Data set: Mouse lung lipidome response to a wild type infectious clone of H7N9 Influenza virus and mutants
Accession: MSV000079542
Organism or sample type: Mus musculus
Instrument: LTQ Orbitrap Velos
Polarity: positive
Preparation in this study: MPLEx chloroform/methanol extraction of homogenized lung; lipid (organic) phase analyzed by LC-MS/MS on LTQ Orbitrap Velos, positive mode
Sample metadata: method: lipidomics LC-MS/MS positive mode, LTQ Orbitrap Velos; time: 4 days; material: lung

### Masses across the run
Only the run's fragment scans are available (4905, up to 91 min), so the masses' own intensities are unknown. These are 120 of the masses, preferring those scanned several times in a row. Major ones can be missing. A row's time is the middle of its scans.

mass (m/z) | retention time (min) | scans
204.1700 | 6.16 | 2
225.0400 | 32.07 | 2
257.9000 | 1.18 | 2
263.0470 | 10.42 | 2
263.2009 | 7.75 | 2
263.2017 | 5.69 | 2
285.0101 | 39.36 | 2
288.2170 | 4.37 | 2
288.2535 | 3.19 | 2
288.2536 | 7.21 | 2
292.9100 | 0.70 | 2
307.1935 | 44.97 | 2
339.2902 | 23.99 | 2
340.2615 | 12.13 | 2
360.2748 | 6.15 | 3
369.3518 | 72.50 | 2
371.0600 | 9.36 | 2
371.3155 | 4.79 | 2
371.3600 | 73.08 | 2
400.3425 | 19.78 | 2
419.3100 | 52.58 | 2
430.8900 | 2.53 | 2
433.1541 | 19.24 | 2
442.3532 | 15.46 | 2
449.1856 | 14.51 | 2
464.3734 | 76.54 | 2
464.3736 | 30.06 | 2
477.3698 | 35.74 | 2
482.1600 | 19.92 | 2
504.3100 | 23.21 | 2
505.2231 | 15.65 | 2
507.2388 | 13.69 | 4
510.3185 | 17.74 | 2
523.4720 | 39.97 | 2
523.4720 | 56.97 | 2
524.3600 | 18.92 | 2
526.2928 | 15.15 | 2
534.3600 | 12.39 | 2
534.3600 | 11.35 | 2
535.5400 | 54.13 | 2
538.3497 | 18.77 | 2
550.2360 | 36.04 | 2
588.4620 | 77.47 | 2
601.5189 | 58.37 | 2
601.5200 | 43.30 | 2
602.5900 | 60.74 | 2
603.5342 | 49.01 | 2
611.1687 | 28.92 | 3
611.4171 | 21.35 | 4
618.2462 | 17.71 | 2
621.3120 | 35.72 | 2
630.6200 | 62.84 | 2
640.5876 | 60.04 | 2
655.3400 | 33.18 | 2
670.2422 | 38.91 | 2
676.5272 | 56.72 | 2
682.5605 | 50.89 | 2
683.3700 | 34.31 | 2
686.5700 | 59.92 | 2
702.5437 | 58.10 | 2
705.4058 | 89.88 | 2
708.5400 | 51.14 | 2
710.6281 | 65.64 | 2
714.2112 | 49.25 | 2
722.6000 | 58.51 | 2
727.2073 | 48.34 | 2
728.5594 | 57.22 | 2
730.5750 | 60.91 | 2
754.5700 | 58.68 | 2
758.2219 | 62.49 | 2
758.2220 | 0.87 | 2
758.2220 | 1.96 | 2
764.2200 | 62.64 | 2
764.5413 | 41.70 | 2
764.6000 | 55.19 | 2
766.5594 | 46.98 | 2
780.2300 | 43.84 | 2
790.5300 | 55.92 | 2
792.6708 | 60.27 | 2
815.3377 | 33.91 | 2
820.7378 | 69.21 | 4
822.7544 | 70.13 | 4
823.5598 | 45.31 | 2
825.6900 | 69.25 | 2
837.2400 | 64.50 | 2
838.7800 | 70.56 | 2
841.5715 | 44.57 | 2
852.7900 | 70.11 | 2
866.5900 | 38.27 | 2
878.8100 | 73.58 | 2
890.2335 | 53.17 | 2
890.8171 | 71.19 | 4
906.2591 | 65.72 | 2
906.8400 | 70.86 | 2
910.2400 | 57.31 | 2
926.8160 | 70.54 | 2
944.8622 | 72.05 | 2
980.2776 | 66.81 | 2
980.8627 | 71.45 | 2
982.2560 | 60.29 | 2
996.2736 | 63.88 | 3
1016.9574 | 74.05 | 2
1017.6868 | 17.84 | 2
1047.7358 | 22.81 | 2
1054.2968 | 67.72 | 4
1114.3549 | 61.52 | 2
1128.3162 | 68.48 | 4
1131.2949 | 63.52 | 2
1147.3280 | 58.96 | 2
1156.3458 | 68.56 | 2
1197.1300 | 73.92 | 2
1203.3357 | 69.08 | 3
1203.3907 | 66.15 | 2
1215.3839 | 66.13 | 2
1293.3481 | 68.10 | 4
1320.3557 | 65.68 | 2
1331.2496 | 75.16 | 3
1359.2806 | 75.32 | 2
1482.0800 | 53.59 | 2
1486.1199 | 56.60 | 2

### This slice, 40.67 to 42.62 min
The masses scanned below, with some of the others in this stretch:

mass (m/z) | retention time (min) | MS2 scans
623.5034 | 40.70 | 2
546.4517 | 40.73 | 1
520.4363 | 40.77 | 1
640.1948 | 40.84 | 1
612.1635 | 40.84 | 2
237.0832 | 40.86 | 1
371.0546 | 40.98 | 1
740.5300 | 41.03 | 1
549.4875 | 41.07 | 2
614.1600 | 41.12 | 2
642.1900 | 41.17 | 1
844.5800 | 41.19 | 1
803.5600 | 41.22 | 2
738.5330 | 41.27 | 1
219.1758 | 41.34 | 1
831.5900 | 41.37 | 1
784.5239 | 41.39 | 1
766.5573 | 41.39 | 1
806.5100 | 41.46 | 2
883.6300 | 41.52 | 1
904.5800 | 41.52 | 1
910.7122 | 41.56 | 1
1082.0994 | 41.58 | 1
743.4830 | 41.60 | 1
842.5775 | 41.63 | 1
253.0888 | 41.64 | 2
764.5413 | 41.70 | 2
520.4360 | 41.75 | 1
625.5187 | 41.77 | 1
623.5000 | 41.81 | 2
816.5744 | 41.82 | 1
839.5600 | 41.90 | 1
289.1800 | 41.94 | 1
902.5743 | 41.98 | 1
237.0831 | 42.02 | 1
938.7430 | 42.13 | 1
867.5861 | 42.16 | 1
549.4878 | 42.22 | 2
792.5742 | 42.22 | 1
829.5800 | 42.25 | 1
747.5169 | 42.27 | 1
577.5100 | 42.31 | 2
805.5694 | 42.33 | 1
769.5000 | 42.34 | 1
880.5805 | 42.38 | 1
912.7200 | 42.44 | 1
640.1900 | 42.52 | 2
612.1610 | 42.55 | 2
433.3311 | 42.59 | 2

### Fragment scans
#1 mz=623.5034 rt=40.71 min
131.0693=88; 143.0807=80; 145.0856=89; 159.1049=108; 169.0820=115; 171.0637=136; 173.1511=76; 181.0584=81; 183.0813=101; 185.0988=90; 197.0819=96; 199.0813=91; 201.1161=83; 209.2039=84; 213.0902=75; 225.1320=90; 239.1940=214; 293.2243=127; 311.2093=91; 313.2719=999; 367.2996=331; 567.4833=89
Composition C41H67O4+; not identified further. This scan alone may not settle the call.

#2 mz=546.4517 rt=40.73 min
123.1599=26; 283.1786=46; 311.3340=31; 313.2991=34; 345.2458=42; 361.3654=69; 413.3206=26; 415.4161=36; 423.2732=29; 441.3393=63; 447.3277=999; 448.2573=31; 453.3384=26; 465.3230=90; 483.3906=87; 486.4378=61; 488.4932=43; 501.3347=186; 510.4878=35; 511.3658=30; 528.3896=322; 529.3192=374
Best ion formula, uncertain: C34H60NO4+. This scan alone may not settle the call. Some main peaks are unassigned, so the spectrum may be mixed.

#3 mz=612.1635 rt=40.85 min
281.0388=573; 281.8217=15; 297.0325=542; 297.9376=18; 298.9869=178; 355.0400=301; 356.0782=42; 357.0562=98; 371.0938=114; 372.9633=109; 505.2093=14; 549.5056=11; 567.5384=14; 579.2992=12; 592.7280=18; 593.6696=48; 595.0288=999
Reads as siloxane background ion. This scan alone may not settle the call. Confidence 0.93.

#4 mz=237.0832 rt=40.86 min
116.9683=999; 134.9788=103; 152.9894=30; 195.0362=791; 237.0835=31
Reads as inorganic or metal-containing ion. Confidence 0.93.

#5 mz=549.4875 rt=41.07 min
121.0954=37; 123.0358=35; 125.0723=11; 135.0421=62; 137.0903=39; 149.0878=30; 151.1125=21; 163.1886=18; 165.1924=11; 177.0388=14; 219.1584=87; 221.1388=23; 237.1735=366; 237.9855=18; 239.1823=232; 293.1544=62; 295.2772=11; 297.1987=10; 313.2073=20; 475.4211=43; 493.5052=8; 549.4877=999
Composition C35H65O4+; not identified further. This scan alone may not settle the call.

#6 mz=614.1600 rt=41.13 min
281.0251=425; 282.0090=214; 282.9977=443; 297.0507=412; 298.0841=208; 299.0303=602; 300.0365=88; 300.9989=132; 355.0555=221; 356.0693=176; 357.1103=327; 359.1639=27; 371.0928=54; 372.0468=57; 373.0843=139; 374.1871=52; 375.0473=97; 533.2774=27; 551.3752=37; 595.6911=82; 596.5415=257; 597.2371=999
Reads as siloxane background ion. This scan alone may not settle the call. Confidence 0.93.

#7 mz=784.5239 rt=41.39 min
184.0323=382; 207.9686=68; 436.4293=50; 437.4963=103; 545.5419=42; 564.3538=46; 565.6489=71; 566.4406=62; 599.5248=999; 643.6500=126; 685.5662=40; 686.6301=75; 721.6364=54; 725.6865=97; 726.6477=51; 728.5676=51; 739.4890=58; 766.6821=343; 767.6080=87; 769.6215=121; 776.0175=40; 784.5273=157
Best ion formula, uncertain: C48H70N3O6+. Another ion of the same compound would help confirm this.

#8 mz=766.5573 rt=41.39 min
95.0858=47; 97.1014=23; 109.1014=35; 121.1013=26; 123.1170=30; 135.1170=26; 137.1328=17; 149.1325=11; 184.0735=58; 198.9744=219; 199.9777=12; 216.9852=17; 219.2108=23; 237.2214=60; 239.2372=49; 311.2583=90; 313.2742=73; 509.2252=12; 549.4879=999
Best ion formula, uncertain: C40H81NO10P+. Confidence 0.54.
Fragment ions: 549.4879 C35H65O4+; 313.2742 C19H37O3+; 311.2583 C19H35O3+; 239.2372 C16H31O+; 237.2214 C16H29O+; 184.0735 C5H15NO4P+; 95.0858 C7H11+

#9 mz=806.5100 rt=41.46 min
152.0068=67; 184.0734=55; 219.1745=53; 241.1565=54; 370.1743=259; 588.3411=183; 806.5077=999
[M+Na]+ of C48H69N3O6; a weak lead is CC(C)Cc1cc(Cn2c(=O)n(Cc3cc(CC(C)C)c(O)c(C(C)(C)C)c3)c(=O)n(Cc3cc(CC(C)C)c(O)c(C(C)(C)C)c3)c2=O)cc(C(C)(C)C)c1O or something close to it. Confidence 0.51. Class: Benzene and substituted derivatives.
Fragment ions: 806.5077 C48H69N3NaO6+ (precursor); 588.3411 C33H47N3NaO5+; 370.1743 C18H25N3NaO4+; 241.1565 C15H22NaO+; 219.1745 C15H23O+; 152.0068 C3H3N3NaO3+

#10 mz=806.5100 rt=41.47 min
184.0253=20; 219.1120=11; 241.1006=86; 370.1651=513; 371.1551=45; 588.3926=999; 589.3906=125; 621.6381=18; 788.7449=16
Ion C48H69N3NaO6+, likely [M+Na]+ of C48H69N3O6; structure open. Confidence 0.75. Class: Benzene and substituted derivatives. This scan alone may not settle the call.
Fragment ions: 589.3906 C38H53O5+; 588.3926 C38H51N3NaO+; 371.1551 C27H19N2+; 370.1651 C21H24NO5+; 241.1006 C19H13+

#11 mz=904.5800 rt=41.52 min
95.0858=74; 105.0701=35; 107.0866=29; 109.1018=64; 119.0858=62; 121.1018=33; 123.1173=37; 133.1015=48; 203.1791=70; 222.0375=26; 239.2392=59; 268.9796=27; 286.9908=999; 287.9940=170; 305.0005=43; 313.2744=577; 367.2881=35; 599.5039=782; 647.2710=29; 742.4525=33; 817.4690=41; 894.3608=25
Fragments with one fitting formula: 119.0858 C9H11+, 109.1018 C8H13+, 95.0858 C7H11+. Formula: undetermined. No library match.

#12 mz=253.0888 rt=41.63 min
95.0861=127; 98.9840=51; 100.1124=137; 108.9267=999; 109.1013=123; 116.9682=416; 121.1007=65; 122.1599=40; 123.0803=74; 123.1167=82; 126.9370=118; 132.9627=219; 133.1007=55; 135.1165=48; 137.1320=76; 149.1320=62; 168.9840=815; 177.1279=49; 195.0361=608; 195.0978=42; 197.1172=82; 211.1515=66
Fragments with one fitting formula: 149.1320 C11H17+, 133.1007 C10H13+, 123.1167 C9H15+, 121.1007 C9H13+, 109.1013 C8H13+, 95.0861 C7H11+. Formula: undetermined. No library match.

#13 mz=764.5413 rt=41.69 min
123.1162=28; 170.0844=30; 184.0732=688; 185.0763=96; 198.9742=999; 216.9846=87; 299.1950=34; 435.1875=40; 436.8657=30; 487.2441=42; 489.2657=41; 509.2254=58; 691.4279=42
Likely the lipid PS 34:0 (C40H78NO10P, [M+H]+). Confidence 0.79.
Fragment ions: 184.0732 C5H15NO4P+

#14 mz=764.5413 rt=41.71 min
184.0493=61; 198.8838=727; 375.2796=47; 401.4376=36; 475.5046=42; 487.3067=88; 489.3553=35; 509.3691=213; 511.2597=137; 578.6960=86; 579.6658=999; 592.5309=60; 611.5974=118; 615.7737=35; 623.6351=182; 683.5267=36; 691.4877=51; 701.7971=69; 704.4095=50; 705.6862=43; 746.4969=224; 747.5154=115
Best ion formula, uncertain: C40H79NO10P+. This scan alone may not settle the call. Some main peaks are unassigned, so the spectrum may be mixed.

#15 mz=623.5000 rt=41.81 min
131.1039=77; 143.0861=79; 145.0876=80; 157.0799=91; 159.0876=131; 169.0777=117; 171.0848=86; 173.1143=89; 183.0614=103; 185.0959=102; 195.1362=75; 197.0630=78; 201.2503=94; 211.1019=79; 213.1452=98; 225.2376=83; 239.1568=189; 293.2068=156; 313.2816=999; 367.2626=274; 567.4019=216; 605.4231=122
Composition C41H67O4+; not identified further. This scan alone may not settle the call. Some main peaks are unassigned, so the spectrum may be mixed.

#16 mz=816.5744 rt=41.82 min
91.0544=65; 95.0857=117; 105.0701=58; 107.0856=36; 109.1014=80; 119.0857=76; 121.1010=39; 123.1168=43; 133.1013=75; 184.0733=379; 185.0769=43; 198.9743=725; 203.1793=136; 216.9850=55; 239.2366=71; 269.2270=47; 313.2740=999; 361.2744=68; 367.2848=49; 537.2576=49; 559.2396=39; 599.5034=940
Fragments with one fitting formula: 133.1013 C10H13+, 119.0857 C9H11+, 109.1014 C8H13+, 105.0701 C8H9+, 95.0857 C7H11+, 91.0544 C7H7+. Formula: undetermined. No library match.

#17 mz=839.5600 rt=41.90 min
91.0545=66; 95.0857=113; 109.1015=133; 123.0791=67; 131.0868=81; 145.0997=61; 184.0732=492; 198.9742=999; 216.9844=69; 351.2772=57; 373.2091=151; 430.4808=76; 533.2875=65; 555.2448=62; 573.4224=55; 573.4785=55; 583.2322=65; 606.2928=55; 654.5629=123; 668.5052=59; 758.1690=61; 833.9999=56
Fragments with one fitting formula: 109.1015 C8H13+, 95.0857 C7H11+, 91.0545 C7H7+. Formula: undetermined. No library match.

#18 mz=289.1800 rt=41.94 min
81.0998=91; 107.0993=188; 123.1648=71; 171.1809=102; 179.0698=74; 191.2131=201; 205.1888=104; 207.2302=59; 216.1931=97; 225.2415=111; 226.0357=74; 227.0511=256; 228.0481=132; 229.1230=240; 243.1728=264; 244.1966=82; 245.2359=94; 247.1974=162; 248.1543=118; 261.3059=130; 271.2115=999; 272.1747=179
Best ion formula, uncertain: C18H25O3+. Some main peaks are unassigned, so the spectrum may be mixed.

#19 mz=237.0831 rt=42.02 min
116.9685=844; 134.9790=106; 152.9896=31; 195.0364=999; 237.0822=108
Reads as inorganic or metal-containing ion. Confidence 0.93.

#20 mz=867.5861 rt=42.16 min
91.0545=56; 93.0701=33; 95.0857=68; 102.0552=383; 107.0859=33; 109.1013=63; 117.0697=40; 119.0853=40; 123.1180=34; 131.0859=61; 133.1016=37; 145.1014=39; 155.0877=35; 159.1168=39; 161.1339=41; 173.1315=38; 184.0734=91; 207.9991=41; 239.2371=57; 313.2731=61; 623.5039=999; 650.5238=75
Likely the lipid PS 41:6 (C47H80NO10P, [M+NH4]+). Confidence 0.73.
Fragment ions: 313.2731 C19H37O3+; 239.2371 C16H31O+; 184.0734 C5H15NO4P+; 131.0859 C10H11+; 119.0853 C9H11+; 117.0697 C9H9+; 109.1013 C8H13+; 102.0552 C4H8NO2+; 95.0857 C7H11+; 91.0545 C7H7+

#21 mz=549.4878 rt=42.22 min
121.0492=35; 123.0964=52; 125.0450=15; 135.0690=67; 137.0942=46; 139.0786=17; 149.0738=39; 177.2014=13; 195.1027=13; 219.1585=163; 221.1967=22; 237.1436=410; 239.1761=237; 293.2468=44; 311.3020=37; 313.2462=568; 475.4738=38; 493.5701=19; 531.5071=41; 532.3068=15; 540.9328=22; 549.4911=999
Composition C35H65O4+; not identified further. This scan alone may not settle the call. Some main peaks are unassigned, so the spectrum may be mixed.

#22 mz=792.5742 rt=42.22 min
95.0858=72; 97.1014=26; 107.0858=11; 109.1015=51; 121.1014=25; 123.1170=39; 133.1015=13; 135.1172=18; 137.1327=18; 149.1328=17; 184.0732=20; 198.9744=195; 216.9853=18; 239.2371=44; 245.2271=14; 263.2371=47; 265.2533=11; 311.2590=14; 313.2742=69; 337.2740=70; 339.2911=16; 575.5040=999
Best ion formula, uncertain: C42H83NO10P+.
Fragment ions: 575.5040 C37H67O4+; 337.2740 C21H37O3+; 313.2742 C19H37O3+; 263.2371 C18H31O+; 239.2371 C16H31O+; 109.1015 C8H13+; 95.0858 C7H11+

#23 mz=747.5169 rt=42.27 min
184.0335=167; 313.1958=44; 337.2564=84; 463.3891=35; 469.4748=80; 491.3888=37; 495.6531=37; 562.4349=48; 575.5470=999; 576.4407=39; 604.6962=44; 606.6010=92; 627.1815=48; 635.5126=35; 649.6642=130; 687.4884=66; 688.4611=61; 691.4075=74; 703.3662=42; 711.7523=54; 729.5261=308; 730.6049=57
Best ion formula, uncertain: C40H76O10P+. This scan alone may not settle the call.

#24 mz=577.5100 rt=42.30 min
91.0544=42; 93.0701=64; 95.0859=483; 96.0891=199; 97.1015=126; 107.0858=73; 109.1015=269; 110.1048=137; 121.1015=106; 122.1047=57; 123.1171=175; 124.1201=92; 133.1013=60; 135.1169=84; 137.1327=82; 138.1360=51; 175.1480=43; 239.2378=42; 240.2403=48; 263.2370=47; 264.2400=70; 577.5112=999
Fragments with one fitting formula: 137.1327 C10H17+, 135.1169 C10H15+, 133.1013 C10H13+, 123.1171 C9H15+, 121.1015 C9H13+, 109.1015 C8H13+, 107.0858 C8H11+, 97.1015 C7H13+, 95.0859 C7H11+, 93.0701 C7H9+, 91.0544 C7H7+. Formula: undetermined. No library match.

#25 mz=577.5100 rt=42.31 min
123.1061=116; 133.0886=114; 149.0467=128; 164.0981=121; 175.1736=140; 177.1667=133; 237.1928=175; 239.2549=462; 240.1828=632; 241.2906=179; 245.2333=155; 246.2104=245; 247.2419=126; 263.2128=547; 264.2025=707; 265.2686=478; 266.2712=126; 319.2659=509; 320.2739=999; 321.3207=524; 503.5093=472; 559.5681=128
Neutral losses: C2H2O3 to 503.5093. Formula: undetermined. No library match.

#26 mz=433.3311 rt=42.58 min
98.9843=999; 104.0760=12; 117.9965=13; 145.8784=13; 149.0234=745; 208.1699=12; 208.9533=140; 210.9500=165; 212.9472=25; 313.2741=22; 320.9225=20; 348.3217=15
Best ion formula, uncertain: C27H45O4+. Some main peaks are unassigned, so the spectrum may be mixed.

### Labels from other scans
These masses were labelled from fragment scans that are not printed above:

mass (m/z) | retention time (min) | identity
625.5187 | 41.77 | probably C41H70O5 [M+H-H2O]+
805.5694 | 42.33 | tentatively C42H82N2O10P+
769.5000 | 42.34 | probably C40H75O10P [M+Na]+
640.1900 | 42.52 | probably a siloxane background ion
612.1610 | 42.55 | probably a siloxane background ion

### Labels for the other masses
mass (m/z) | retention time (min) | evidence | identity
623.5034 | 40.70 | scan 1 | probably C41H67O4+
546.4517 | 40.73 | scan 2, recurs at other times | tentatively C34H60NO4+ (the spectrum may be mixed) (perhaps background, or a peak's tail)
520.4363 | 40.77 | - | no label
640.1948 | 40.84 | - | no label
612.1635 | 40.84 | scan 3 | probably a siloxane background ion
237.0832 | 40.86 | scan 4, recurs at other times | probably an inorganic or metal-containing ion (perhaps background, or a peak's tail)
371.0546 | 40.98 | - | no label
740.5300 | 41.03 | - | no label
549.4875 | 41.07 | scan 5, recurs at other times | probably C35H65O4+ (perhaps background, or a peak's tail)
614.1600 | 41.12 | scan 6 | probably a siloxane background ion
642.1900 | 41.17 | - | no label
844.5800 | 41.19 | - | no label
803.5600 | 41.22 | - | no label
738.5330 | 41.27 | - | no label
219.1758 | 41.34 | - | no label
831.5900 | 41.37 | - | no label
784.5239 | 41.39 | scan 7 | tentatively C48H70N3O6+
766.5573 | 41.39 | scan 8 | tentatively C40H81NO10P+
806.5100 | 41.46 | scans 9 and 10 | tentatively CC(C)Cc1cc(Cn2c(=O)n(Cc3cc(CC(C)C)c(O)c(C(C)(C)C)c3)c(=O)n(Cc3cc(CC(C)C)c(O)c(C(C)(C)C)c3)c2=O)cc(C(C)(C)C)c1O or an isomer, C48H69N3O6 [M+Na]+, usually a lab contaminant
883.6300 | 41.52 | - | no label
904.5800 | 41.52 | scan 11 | no label
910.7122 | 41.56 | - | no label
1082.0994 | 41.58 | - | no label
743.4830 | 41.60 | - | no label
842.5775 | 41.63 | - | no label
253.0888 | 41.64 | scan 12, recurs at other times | no label (perhaps background, or a peak's tail)
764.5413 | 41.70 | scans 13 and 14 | likely PS 34:0, C40H78NO10P [M+H]+
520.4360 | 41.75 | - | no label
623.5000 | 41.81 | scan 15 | probably C41H67O4+ (the spectrum may be mixed)
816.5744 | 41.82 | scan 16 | no label
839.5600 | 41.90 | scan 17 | no label
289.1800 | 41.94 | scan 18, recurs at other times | tentatively C18H25O3+ (the spectrum may be mixed) (perhaps background, or a peak's tail)
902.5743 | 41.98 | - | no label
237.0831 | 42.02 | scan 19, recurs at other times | probably an inorganic or metal-containing ion (perhaps background, or a peak's tail)
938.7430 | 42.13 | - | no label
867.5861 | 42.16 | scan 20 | likely PS 41:6, C47H80NO10P [M+NH4]+
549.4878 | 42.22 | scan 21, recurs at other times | probably C35H65O4+ (the spectrum may be mixed) (perhaps background, or a peak's tail)
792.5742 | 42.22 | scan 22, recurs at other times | tentatively C42H83NO10P+ (perhaps background, or a peak's tail)
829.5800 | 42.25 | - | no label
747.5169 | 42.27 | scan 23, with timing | probably [M+H]+ of the molecule that gives 769.5000 (C40H75O10P)
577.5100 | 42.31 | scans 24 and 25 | no label
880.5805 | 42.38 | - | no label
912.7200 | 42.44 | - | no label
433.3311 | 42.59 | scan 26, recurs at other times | tentatively C27H45O4+ (the spectrum may be mixed) (perhaps background, or a peak's tail)

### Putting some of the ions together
- At 42.34 min, 2 masses probably come from one molecule, C40H75O10P: 769.5000 [M+Na]+ and 747.5169 [M+H]+.